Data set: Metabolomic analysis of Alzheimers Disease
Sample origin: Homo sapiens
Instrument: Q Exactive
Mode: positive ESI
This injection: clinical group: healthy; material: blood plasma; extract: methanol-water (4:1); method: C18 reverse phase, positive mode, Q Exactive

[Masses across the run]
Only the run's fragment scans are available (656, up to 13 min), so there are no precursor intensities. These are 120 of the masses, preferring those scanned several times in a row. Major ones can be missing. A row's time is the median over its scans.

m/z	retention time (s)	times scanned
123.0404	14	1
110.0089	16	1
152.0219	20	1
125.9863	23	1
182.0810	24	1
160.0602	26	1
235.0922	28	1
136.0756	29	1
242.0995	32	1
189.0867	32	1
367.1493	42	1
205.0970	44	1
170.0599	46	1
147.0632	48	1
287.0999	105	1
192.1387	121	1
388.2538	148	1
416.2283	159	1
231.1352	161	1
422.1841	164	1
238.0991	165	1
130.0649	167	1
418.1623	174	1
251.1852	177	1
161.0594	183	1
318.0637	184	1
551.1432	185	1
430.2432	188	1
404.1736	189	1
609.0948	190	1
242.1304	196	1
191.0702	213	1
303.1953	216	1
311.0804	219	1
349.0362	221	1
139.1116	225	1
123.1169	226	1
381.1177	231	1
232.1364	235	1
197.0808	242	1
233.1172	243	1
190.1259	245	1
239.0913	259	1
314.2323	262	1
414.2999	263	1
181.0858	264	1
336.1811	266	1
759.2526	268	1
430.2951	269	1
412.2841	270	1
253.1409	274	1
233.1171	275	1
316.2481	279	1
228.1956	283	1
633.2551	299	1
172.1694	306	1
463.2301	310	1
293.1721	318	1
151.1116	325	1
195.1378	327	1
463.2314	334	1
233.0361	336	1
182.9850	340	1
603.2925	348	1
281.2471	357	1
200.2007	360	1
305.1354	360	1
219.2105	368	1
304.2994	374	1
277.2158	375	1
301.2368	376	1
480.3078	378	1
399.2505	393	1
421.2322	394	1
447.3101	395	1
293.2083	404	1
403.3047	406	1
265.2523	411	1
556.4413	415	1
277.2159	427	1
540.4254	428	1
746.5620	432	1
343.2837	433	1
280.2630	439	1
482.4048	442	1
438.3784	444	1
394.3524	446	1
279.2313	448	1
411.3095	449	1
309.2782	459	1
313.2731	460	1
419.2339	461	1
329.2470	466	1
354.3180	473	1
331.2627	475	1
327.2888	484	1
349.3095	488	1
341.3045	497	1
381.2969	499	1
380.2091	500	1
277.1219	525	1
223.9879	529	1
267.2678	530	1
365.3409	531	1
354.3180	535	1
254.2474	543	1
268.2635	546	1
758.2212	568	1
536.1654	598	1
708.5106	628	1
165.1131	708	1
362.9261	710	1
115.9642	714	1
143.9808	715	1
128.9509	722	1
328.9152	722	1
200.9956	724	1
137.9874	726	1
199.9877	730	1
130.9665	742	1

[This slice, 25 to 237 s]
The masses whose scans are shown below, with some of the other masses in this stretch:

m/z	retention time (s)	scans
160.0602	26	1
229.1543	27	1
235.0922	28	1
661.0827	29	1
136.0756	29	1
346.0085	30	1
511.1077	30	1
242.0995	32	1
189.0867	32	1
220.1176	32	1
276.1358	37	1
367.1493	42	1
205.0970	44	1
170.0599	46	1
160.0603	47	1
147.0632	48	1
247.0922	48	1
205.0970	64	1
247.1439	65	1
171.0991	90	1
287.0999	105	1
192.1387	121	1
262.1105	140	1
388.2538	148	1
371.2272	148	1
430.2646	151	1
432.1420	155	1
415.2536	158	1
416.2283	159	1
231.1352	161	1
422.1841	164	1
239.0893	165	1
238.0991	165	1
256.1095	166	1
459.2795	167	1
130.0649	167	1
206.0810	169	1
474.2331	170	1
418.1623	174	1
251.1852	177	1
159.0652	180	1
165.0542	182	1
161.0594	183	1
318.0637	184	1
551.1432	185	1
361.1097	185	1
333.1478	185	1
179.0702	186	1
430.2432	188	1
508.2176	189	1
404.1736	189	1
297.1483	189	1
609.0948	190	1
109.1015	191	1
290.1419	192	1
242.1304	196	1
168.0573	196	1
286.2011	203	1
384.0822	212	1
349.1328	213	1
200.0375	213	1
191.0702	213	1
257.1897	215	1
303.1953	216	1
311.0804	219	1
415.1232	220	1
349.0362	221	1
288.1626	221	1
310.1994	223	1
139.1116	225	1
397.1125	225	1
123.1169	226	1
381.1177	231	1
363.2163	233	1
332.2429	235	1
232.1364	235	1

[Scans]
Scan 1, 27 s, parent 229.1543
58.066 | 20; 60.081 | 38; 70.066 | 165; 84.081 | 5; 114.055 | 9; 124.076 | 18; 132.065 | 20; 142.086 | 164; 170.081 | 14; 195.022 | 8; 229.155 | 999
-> Composition C11H21N2O3+; not identified further.
Assigned peaks: 58.066 = C3H8N+; 60.081 = C3H10N+; 70.066 = C4H8N+; 114.055 = C5H8NO2+; 124.076 = C7H10NO+; 132.065 = C5H10NO3+ loss of C6H11N; 142.086 = C7H12NO2+ loss of C4H9NO; 170.081 = C8H12NO3+ loss of C3H9N; 229.155 = C11H21N2O3+ precursor

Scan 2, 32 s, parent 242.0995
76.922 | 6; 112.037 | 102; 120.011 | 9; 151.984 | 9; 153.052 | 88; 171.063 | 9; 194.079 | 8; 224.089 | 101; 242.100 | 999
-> [M+Na]+ of pantothenic acid (C9H17NO5); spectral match. CC(C)(CO)C(O)C(=O)NCCC(=O)O.
Assigned peaks: 112.037 = C3H7NNaO2+; 153.052 = C6H10NaO3+ loss of C3H7NO2; 171.063 = C6H12NaO4+ loss of C3H5NO; 194.079 = C8H13NNaO3+ loss of CH4O2; 224.089 = C9H15NNaO4+ loss of H2O; 242.100 = C9H17NNaO5+ precursor

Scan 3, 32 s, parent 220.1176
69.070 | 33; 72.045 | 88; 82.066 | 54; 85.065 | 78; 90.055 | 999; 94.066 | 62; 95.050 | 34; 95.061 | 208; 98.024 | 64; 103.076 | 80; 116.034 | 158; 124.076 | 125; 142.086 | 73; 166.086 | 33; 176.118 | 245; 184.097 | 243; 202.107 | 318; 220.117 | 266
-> Appears at about the same time as scan 2, and the two masses fit one molecule, C9H17NO5, as [M+Na]+ there and [M+H]+ here. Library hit: pantothenic acid; C9H17NO5; [M+H]+; O=C(NCCC(=O)O)C(O)C(C)(C)CO.
Assigned peaks: 69.070 = C5H9+; 72.045 = C3H6NO+; 85.065 = C5H9O+; 90.055 = C3H8NO2+; 95.050 = C6H7O+; 98.024 = C4H4NO2+; 103.076 = C5H11O2+; 116.034 = C4H6NO3+; 124.076 = C7H10NO+; 142.086 = C7H12NO2+ loss of C2H6O3; 166.086 = C9H12NO2+ loss of 3 H2O; 184.097 = C9H14NO3+ loss of 2 H2O; 202.107 = C9H16NO4+ loss of H2O; 220.117 = C9H18NO5+ precursor

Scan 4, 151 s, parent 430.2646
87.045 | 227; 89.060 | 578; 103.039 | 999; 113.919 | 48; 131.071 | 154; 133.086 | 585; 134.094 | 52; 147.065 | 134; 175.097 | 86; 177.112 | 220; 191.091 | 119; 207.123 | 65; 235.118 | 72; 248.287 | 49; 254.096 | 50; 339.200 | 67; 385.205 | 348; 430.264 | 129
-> Likely formula C18H36O10 ([M+NH4]+, ion C18H40NO10+).
Structure candidates for C18H36O10 [M+NH4]+, most likely first: CCOC(=O)COCCOCCOCCOCCOCCOCCOCCO (0.35); COC(=O)CCOCCOCCOCCOCCOCCOCCOCCO (0.13); other (0.52)
Assigned peaks: 87.045 = C4H7O2+; 89.060 = C4H9O2+; 103.039 = C4H7O3+; 131.071 = C6H11O3+; 133.086 = C6H13O3+; 147.065 = C6H11O4+; 175.097 = C8H15O4+; 177.112 = C8H17O4+; 191.091 = C8H15O5+; 207.123 = C9H19O5+; 235.118 = C10H19O6+; 430.264 = C18H40NO10+ precursor

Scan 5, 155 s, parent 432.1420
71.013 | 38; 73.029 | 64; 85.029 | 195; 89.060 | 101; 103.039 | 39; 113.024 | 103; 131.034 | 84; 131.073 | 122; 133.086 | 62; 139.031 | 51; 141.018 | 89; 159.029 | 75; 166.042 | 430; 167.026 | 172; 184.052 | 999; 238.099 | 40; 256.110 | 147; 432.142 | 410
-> Likely formula C19H26ClNO8 ([M+H]+, ion C19H27ClNO8+).
Structure candidates for C19H26ClNO8 [M+H]+, most likely first: CC(NC(C)(C)COC1OC(C(=O)O)C(O)C(O)C1O)C(=O)c1cccc(Cl)c1 (in silico) (0.16); CC1NC(C)(C)COC1(OC1OC(C(=O)O)C(O)C(O)C1O)c1cccc(Cl)c1 (0.16); other (0.68)
Assigned peaks: 73.029 = C3H5O2+; 85.029 = C4H5O2+; 89.060 = C4H9O2+; 113.024 = C5H5O3+; 131.034 = C5H7O4+; 131.073 = C9H9N+•; 133.086 = C6H13O3+; 139.031 = C8H8Cl+; 141.018 = C6H5O4+; 159.029 = C6H7O5+; 166.042 = C9H9ClN+; 167.026 = C9H8ClO+; 184.052 = C9H11ClNO+; 238.099 = C13H17ClNO+; 256.110 = C13H19ClNO2+; 432.142 = C19H27ClNO8+ precursor

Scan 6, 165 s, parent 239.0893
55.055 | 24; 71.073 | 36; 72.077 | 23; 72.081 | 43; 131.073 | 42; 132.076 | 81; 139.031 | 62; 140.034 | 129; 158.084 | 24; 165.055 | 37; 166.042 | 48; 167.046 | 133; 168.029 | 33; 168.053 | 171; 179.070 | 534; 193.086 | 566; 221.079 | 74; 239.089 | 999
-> Tentative composition C10H16NaO5+. Another ion of the same compound would help confirm this.

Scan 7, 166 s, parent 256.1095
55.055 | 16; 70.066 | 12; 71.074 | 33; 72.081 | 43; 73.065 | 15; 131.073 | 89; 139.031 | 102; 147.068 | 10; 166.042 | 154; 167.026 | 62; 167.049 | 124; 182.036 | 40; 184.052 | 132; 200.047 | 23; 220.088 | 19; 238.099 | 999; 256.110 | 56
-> [M+H]+, C13H18ClNO2, c1ccc(Cl)cc1C1(O)OCC(C)(C)NC1C, Radafaxine [level 2] The spectrum does not separate it from hydroxybupropion (CC(NC(C)(C)CO)C(=O)c1cccc(Cl)c1).
Assigned peaks: 55.055 = C4H7+; 70.066 = C4H8N+; 72.081 = C4H10N+; 139.031 = C8H8Cl+; 166.042 = C9H9ClN+ loss of C4H10O2; 167.026 = C9H8ClO+ loss of C4H11NO; 167.049 = C9H10ClN+•; 182.036 = C9H9ClNO+ loss of C4H10O; 184.052 = C9H11ClNO+ loss of C4H8O; 220.088 = C13H15ClN+ loss of 2 H2O; 238.099 = C13H17ClNO+ loss of H2O; 256.110 = C13H19ClNO2+ precursor

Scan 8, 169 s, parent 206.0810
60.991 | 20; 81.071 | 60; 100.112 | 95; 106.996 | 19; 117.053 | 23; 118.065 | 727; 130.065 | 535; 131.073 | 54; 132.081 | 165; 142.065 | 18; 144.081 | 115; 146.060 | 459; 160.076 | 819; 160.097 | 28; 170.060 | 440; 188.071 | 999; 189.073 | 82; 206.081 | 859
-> Level 2: Indolelactic acid | C11H11NO3 | [M+H]+ | O=C(O)C(O)Cc1c[nH]c2ccccc12.
Assigned peaks: 118.065 = C8H8N+ loss of C3H4O3; 130.065 = C9H8N+ indolylmethyl (quinolinium); 132.081 = C9H10N+ loss of C2H2O3; 142.065 = C10H8N+ loss of CH2O2 + H2O; 144.081 = C10H10N+ loss of CH2O3; 146.060 = C9H8NO+ loss of C2H4O2; 160.076 = C10H10NO+ loss of CH2O2; 170.060 = C11H8NO+ loss of 2 H2O; 188.071 = C11H10NO2+ loss of H2O; 206.081 = C11H12NO3+ precursor

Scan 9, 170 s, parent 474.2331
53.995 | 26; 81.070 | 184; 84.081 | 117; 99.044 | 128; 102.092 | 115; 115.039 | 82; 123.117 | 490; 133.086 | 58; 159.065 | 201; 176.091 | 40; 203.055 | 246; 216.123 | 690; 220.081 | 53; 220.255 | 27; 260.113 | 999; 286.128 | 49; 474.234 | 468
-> Tentative composition C22H36NO10+.
Assigned peaks: 81.070 = C6H9+; 84.081 = C5H10N+; 99.044 = C5H7O2+; 102.092 = C5H12NO+; 115.039 = C5H7O3+; 123.117 = C9H15+; 133.086 = C6H13O3+; 159.065 = C7H11O4+; 203.055 = C8H11O6+; 216.123 = C10H18NO4+; 220.081 = C8H14NO6+; 260.113 = C11H18NO6+; 286.128 = C13H20NO6+; 474.234 = C22H36NO10+ precursor

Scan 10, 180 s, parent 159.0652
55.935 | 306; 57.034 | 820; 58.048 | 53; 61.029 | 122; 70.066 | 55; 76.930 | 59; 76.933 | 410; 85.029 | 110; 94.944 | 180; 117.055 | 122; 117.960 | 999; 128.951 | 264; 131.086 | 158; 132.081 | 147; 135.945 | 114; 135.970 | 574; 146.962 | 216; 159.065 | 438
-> Likely formula C7H10O4 ([M+H]+, ion C7H11O4+). Much of the strong signal is not assigned to this ion.

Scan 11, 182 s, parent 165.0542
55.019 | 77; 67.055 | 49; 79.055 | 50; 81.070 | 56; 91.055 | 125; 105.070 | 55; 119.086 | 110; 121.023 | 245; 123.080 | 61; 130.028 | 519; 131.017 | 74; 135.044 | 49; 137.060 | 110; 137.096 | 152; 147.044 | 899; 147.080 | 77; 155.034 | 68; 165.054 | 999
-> Composition C9H9O3+; not identified further.
Assigned peaks: 55.019 = C3H3O+; 67.055 = C5H7+ loss of C4H2O3; 79.055 = C6H7+ loss of C3H2O3; 81.070 = C6H9+ loss of C3O3; 91.055 = C7H7+ loss of C2H2O3; 135.044 = C8H7O2+ loss of CH2O; 137.060 = C8H9O2+ loss of CO; 147.044 = C9H7O2+ loss of H2O; 165.054 = C9H9O3+ precursor

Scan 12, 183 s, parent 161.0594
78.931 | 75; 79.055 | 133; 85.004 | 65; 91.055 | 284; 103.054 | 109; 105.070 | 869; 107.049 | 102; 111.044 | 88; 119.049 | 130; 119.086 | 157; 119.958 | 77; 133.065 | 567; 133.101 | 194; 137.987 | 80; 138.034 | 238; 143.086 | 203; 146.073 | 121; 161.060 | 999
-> Composition C10H9O2+; not identified further.
Assigned peaks: 79.055 = C6H7+ loss of C4H2O2; 91.055 = C7H7+ loss of C3H2O2; 103.054 = C8H7+ loss of C2H2O2; 105.070 = C8H9+ loss of C2O2; 107.049 = C7H7O+ loss of C3H2O; 111.044 = C6H7O2+ loss of C4H2; 119.049 = C8H7O+ loss of C2H2O; 133.065 = C9H9O+ loss of CO; 161.060 = C10H9O2+ precursor

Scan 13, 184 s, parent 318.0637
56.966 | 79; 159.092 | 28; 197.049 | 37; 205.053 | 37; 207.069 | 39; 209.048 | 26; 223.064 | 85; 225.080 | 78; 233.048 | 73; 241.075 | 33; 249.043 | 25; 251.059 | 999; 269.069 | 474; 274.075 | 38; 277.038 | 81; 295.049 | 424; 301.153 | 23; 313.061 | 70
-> Likely metal adduct ion.

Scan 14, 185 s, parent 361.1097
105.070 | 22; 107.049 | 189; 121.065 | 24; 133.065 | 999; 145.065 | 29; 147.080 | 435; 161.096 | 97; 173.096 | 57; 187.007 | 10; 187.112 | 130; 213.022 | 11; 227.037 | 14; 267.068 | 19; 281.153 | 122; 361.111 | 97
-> Tentative composition C19H21O5S+.
Assigned peaks: 107.049 = C7H7O+; 133.065 = C9H9O+; 147.080 = C10H11O+; 161.096 = C11H13O+; 173.096 = C12H13O+; 187.112 = C13H15O+; 281.153 = C19H21O2+ loss of SO3; 361.111 = C19H21O5S+ precursor

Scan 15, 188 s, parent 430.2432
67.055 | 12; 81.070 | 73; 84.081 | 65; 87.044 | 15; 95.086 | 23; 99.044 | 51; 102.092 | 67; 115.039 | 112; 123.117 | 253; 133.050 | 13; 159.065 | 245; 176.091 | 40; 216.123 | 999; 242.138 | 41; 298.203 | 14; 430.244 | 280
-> Composition C21H36NO8+; not identified further.
Assigned peaks: 81.070 = C6H9+; 84.081 = C5H10N+; 99.044 = C5H7O2+; 102.092 = C5H12NO+; 115.039 = C5H7O3+; 123.117 = C9H15+; 159.065 = C7H11O4+; 176.091 = C7H14NO4+; 216.123 = C10H18NO4+; 242.138 = C12H20NO4+; 430.244 = C21H36NO8+ precursor

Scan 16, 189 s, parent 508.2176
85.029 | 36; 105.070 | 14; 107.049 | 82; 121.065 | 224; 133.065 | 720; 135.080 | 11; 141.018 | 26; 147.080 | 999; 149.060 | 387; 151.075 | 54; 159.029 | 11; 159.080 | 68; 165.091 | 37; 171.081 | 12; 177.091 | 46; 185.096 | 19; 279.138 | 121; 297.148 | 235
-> Likely formula C25H30O10 ([M+NH4]+, ion C25H34NO10+).
Structure candidates for C25H30O10 [M+NH4]+, most likely first: O=C(CCc1cccc(O)c1)CC(CCc1cccc(O)c1)OC1OC(C(=O)O)C(O)C(O)C1O (in silico) (0.15); other (0.85)
Assigned peaks: 107.049 = C7H7O+; 121.065 = C8H9O+; 133.065 = C9H9O+; 147.080 = C10H11O+; 149.060 = C9H9O2+; 151.075 = C9H11O2+; 159.080 = C11H11O+; 177.091 = C11H13O2+; 279.138 = C19H19O2+

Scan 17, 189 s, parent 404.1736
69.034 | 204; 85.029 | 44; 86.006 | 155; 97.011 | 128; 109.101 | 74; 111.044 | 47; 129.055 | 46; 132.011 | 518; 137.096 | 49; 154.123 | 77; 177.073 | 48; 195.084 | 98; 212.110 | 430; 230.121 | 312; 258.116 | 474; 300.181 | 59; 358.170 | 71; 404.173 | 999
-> Level 4: C18H30NO7S+.
Assigned peaks: 69.034 = C4H5O+; 85.029 = C4H5O2+; 86.006 = C3H4NS+; 97.011 = C5H5S+; 109.101 = C8H13+; 111.044 = C6H7O2+; 129.055 = C6H9O3+; 132.011 = C4H6NO2S+; 137.096 = C9H13O+; 154.123 = C9H16NO+; 177.073 = C11H13S+; 195.084 = C11H15OS+; 212.110 = C11H18NOS+; 230.121 = C11H20NO2S+; 258.116 = C12H20NO3S+; 300.181 = C15H26NO5+; 358.170 = C17H28NO5S+ loss of CH2O2; 404.173 = C18H30NO7S+ precursor

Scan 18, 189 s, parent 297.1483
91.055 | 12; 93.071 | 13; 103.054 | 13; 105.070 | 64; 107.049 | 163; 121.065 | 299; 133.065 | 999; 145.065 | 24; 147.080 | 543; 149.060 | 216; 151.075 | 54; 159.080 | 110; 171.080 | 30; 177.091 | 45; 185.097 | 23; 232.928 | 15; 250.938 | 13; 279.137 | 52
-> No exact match. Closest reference: Knemolic acid C, O=C(O)c1c(O)cccc1CCCCCCc1ccccc1 ([M+H-H2O]+ 281.1536), shifted by +15.9949 (+O). Ion formula C19H21O3+. Treat the relationship as a lead only.
Assigned peaks: 91.055 = C7H7+; 103.054 = C8H7+; 105.070 = C8H9+; 107.049 = C7H7O+; 121.065 = C8H9O+; 133.065 = C9H9O+; 145.065 = C10H9O+; 147.080 = C10H11O+; 149.060 = C9H9O2+; 151.075 = C9H11O2+; 159.080 = C11H11O+; 171.080 = C12H11O+; 177.091 = C11H13O2+; 185.097 = C13H13O+

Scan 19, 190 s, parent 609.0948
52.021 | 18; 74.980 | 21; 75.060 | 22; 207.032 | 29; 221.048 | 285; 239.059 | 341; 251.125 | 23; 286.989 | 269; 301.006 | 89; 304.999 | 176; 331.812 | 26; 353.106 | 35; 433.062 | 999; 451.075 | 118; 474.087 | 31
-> Formula candidates: C23H29O15S2+, score 0.12.

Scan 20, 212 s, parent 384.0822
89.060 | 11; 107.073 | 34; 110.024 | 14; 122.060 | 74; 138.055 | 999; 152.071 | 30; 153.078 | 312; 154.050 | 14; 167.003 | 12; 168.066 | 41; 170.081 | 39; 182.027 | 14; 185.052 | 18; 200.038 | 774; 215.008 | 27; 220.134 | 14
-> Neutral formula C16H15F2N3O4S ([M+H]+); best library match Pantoprazole, SMILES COc1ccnc(CS(=O)c2nc3ccc(OC(F)F)cc3[nH]2)c1OC.
Assigned peaks: 122.060 = C7H8NO+; 138.055 = C7H8NO2+; 152.071 = C8H10NO2+; 153.078 = C8H11NO2+•; 200.038 = C8H10NO3S+

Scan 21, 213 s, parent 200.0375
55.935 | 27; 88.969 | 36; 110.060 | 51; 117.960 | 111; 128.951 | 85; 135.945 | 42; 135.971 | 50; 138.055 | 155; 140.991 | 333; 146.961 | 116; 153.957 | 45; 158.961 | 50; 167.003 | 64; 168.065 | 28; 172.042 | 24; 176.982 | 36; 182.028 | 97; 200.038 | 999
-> Tentative composition C8H10NO3S+. This spectrum alone may not be enough to confirm it.

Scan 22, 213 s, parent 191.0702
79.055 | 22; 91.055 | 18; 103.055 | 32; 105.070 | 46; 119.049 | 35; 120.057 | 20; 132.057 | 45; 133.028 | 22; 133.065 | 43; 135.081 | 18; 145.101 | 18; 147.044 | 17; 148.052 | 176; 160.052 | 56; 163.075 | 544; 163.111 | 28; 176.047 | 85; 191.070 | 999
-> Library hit: 3,4-Dimethoxycinnamic acid; C11H12O4; [M+H-H2O]+; COc1ccc(C=CC(=O)O)cc1OC.
Assigned peaks: 79.055 = C6H7+; 103.055 = C8H7+ loss of C3H4O3; 105.070 = C8H9+ loss of C3H2O3; 119.049 = C8H7O+ loss of C3H4O2; 133.028 = C8H5O2+ loss of C3H6O; 133.065 = C9H9O+ loss of C2H2O2; 135.081 = C9H11O+ loss of C2O2; 147.044 = C9H7O2+ coumaroyl acylium; 148.052 = C9H8O2+•; 160.052 = C10H8O2+•; 163.075 = C10H11O2+ loss of CO; 176.047 = C10H8O3+•; 191.070 = C11H11O3+ precursor

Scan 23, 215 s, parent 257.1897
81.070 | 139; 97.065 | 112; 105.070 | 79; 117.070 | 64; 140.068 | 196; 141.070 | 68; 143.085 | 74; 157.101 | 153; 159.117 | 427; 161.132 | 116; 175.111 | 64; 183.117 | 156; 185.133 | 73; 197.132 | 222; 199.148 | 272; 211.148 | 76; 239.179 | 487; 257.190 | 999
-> Composition C18H25O+; not identified further.
Assigned peaks: 81.070 = C6H9+; 97.065 = C6H9O+; 105.070 = C8H9+; 117.070 = C9H9+; 143.085 = C11H11+; 157.101 = C12H13+; 159.117 = C12H15+ loss of C6H10O; 161.132 = C12H17+ loss of C6H8O; 175.111 = C12H15O+ loss of C6H10; 183.117 = C14H15+ loss of C4H10O; 185.133 = C14H17+ loss of C4H8O; 197.132 = C15H17+ loss of C3H8O; 199.148 = C15H19+ loss of C3H6O; 211.148 = C16H19+ loss of C2H6O; 239.179 = C18H23+ loss of H2O; 257.190 = C18H25O+ precursor

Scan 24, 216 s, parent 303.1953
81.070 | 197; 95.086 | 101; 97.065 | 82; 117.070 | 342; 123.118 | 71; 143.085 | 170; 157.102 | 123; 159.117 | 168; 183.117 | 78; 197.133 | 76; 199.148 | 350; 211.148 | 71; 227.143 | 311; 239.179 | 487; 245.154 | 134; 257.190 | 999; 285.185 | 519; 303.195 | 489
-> Composition C19H27O3+; not identified further.
Assigned peaks: 81.070 = C6H9+; 95.086 = C7H11+; 97.065 = C6H9O+; 117.070 = C9H9+; 123.118 = C9H15+; 143.085 = C11H11+; 157.102 = C12H13+; 159.117 = C12H15+; 183.117 = C14H15+; 197.133 = C15H17+; 199.148 = C15H19+; 211.148 = C16H19+ loss of C3H8O3; 227.143 = C16H19O+ loss of C3H8O2; 239.179 = C18H23+ loss of CH2O2 + H2O; 245.154 = C16H21O2+ loss of C3H6O; 257.190 = C18H25O+ loss of CH2O2; 285.185 = C19H25O2+ loss of H2O; 303.195 = C19H27O3+ precursor

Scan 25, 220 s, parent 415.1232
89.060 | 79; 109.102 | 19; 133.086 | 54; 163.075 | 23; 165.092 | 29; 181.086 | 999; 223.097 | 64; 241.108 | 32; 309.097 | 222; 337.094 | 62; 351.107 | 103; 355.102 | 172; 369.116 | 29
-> Tentative composition C18H23O11+.
Assigned peaks: 89.060 = C4H9O2+; 133.086 = C6H13O3+; 181.086 = C10H13O3+; 223.097 = C12H15O4+; 309.097 = C15H17O7+; 337.094 = C16H17O8+ loss of C2H6O3; 351.107 = C17H19O8+ loss of CH2O2 + H2O; 355.102 = C16H19O9+ loss of C2H4O2

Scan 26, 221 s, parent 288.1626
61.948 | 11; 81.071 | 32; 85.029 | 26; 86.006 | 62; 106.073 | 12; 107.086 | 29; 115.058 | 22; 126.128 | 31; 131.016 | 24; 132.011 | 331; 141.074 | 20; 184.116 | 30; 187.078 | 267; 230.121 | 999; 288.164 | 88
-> Likely formula C14H25NO3S ([M+H]+, ion C14H26NO3S+).
Assigned peaks: 86.006 = C3H4NS+; 132.011 = C4H6NO2S+; 187.078 = C9H15O2S+; 230.121 = C11H20NO2S+ loss of C3H6O; 288.164 = C14H26NO3S+ precursor

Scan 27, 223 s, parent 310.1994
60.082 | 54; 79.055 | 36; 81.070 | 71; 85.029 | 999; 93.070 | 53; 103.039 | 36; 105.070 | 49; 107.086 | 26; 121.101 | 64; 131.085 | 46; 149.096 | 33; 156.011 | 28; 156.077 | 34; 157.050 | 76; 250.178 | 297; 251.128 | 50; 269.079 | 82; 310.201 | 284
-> Fragments with one fitting formula: 157.050 C7H9O4+, 93.070 C7H9+, 85.029 C4H5O2+, 81.070 C6H9+. Possible markers: 85.029 (the acylcarnitine marker).

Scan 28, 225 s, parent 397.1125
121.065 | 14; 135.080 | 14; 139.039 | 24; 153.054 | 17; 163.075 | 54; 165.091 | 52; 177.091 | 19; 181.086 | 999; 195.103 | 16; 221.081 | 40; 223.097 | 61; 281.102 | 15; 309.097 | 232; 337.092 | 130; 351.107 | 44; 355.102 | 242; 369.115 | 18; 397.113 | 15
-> Tentative composition C18H21O10+.
Assigned peaks: 163.075 = C10H11O2+; 165.091 = C10H13O2+; 181.086 = C10H13O3+; 221.081 = C12H13O4+; 223.097 = C12H15O4+; 309.097 = C15H17O7+ loss of C3H4O3; 337.092 = C16H17O8+ loss of C2H4O2; 351.107 = C17H19O8+ loss of CH2O2; 355.102 = C16H19O9+ loss of C2H2O; 397.113 = C18H21O10+ precursor

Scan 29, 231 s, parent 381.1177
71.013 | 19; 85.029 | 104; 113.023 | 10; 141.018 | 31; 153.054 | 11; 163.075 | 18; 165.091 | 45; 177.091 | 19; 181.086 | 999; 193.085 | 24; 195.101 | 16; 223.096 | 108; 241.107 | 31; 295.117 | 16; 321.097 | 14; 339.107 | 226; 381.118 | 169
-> Precursor loses C2H2O to 339.107. Fragments with one fitting formula: 85.029 C4H5O2+.

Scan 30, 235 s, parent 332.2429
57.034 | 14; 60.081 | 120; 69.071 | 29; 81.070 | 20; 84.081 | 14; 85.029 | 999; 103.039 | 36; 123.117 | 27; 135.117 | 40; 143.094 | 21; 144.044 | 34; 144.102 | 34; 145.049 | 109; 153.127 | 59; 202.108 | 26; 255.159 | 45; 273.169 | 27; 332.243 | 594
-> [M+H]+ of CAR 10:0;O, C17H33NO5 (rule-based lipid annotation).
Assigned peaks: 60.081 = C3H10N+; 85.029 = C4H5O2+; 145.049 = C6H9O4+; 153.127 = C10H17O+; 332.243 = C17H34NO5+ precursor

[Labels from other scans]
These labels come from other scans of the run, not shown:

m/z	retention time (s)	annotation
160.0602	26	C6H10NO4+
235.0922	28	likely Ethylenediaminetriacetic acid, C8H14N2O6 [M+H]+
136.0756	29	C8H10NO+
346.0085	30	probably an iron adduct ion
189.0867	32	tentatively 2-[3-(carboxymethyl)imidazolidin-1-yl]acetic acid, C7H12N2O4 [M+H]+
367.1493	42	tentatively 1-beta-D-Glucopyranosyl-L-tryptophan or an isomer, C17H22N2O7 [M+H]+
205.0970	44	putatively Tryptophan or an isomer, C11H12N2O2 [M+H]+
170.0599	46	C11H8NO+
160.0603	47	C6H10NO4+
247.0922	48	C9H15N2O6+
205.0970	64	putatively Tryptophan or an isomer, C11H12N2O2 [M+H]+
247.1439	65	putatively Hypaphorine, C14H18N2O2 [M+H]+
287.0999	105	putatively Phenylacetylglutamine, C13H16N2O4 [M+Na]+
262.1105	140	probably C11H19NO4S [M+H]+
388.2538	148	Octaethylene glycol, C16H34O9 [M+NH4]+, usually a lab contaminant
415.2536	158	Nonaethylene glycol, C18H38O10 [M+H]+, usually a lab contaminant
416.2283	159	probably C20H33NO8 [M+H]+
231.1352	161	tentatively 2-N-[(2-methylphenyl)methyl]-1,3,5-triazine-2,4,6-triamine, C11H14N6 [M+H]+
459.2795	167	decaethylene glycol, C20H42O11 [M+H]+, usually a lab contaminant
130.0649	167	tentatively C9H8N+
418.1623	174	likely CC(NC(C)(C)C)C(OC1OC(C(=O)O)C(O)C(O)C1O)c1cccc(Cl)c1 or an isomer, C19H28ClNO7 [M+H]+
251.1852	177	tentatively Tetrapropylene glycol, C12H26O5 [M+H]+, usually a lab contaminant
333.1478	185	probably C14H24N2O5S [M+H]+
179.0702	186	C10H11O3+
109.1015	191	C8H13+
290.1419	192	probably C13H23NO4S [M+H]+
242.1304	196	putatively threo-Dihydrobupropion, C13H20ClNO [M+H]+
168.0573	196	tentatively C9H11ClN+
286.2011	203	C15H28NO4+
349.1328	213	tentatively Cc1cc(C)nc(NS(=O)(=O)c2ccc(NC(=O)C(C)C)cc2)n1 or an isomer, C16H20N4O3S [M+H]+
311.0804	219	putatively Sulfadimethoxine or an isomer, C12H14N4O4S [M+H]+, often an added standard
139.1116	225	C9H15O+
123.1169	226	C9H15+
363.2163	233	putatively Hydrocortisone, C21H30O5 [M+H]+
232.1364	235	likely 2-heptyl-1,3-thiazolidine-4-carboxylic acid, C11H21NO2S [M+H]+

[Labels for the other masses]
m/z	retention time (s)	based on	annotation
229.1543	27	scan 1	C11H21N2O3+
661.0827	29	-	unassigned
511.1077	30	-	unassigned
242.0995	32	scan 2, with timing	probably [M+Na]+ of the molecule that gives 220.1176 (putatively pantothenic acid)
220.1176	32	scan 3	putatively pantothenic acid, C9H17NO5 [M+H]+
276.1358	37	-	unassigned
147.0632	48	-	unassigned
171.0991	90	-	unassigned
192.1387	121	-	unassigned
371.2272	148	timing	probably [M+H]+ of the molecule that gives 388.2538 (Octaethylene glycol), usually a lab contaminant
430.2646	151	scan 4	probably C18H36O10 [M+NH4]+
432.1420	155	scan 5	probably C19H26ClNO8 [M+H]+
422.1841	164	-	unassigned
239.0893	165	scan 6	tentatively C10H16NaO5+
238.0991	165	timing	probably [M+H-H2O]+ of the molecule that gives 256.1095 (putatively Radafaxine or an isomer)
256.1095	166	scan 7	putatively Radafaxine or an isomer, C13H18ClNO2 [M+H]+
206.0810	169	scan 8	putatively Indolelactic acid, C11H11NO3 [M+H]+
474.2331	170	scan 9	tentatively C22H36NO10+
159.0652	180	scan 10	probably C7H10O4 [M+H]+ (the spectrum may be mixed)
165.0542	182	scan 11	C9H9O3+
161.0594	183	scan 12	C10H9O2+
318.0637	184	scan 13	probably a metal adduct ion
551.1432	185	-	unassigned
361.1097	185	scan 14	tentatively C19H21O5S+
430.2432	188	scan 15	C21H36NO8+
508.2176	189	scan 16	probably C25H30O10 [M+NH4]+
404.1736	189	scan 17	C18H30NO7S+
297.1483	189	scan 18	C19H21O3+
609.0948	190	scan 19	unassigned
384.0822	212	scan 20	putatively Pantoprazole, C16H15F2N3O4S [M+H]+
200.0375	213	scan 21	tentatively C8H10NO3S+
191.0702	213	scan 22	putatively 3,4-Dimethoxycinnamic acid, C11H12O4 [M+H-H2O]+
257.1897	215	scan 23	C18H25O+
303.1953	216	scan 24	C19H27O3+
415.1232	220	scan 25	tentatively C18H23O11+
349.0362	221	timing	probably [M+K]+ of the molecule that gives 311.0804 (putatively Sulfadimethoxine or an isomer), often an added standard
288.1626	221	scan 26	probably C14H25NO3S [M+H]+
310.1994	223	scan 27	unassigned
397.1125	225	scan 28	tentatively C18H21O10+
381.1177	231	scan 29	unassigned
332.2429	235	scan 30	CAR 10:0;O, C17H33NO5 [M+H]+

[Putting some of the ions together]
- At 32 s, 2 masses probably come from one molecule, putatively pantothenic acid (C9H17NO5): 220.1176 [M+H]+ and 242.0995 [M+Na]+.
- At 148 s, 2 masses probably come from one molecule, Octaethylene glycol (C16H34O9), usually a lab contaminant: 388.2538 [M+NH4]+ and 371.2272 [M+H]+.
- At 166 s, 2 masses probably come from one molecule, putatively Radafaxine or an isomer (C13H18ClNO2): 256.1095 [M+H]+ and 238.0991 [M+H-H2O]+.
- At 219 s, 2 masses probably come from one molecule, putatively Sulfadimethoxine or an isomer (C12H14N4O4S), often an added standard: 311.0804 [M+H]+ and 349.0362 [M+K]+.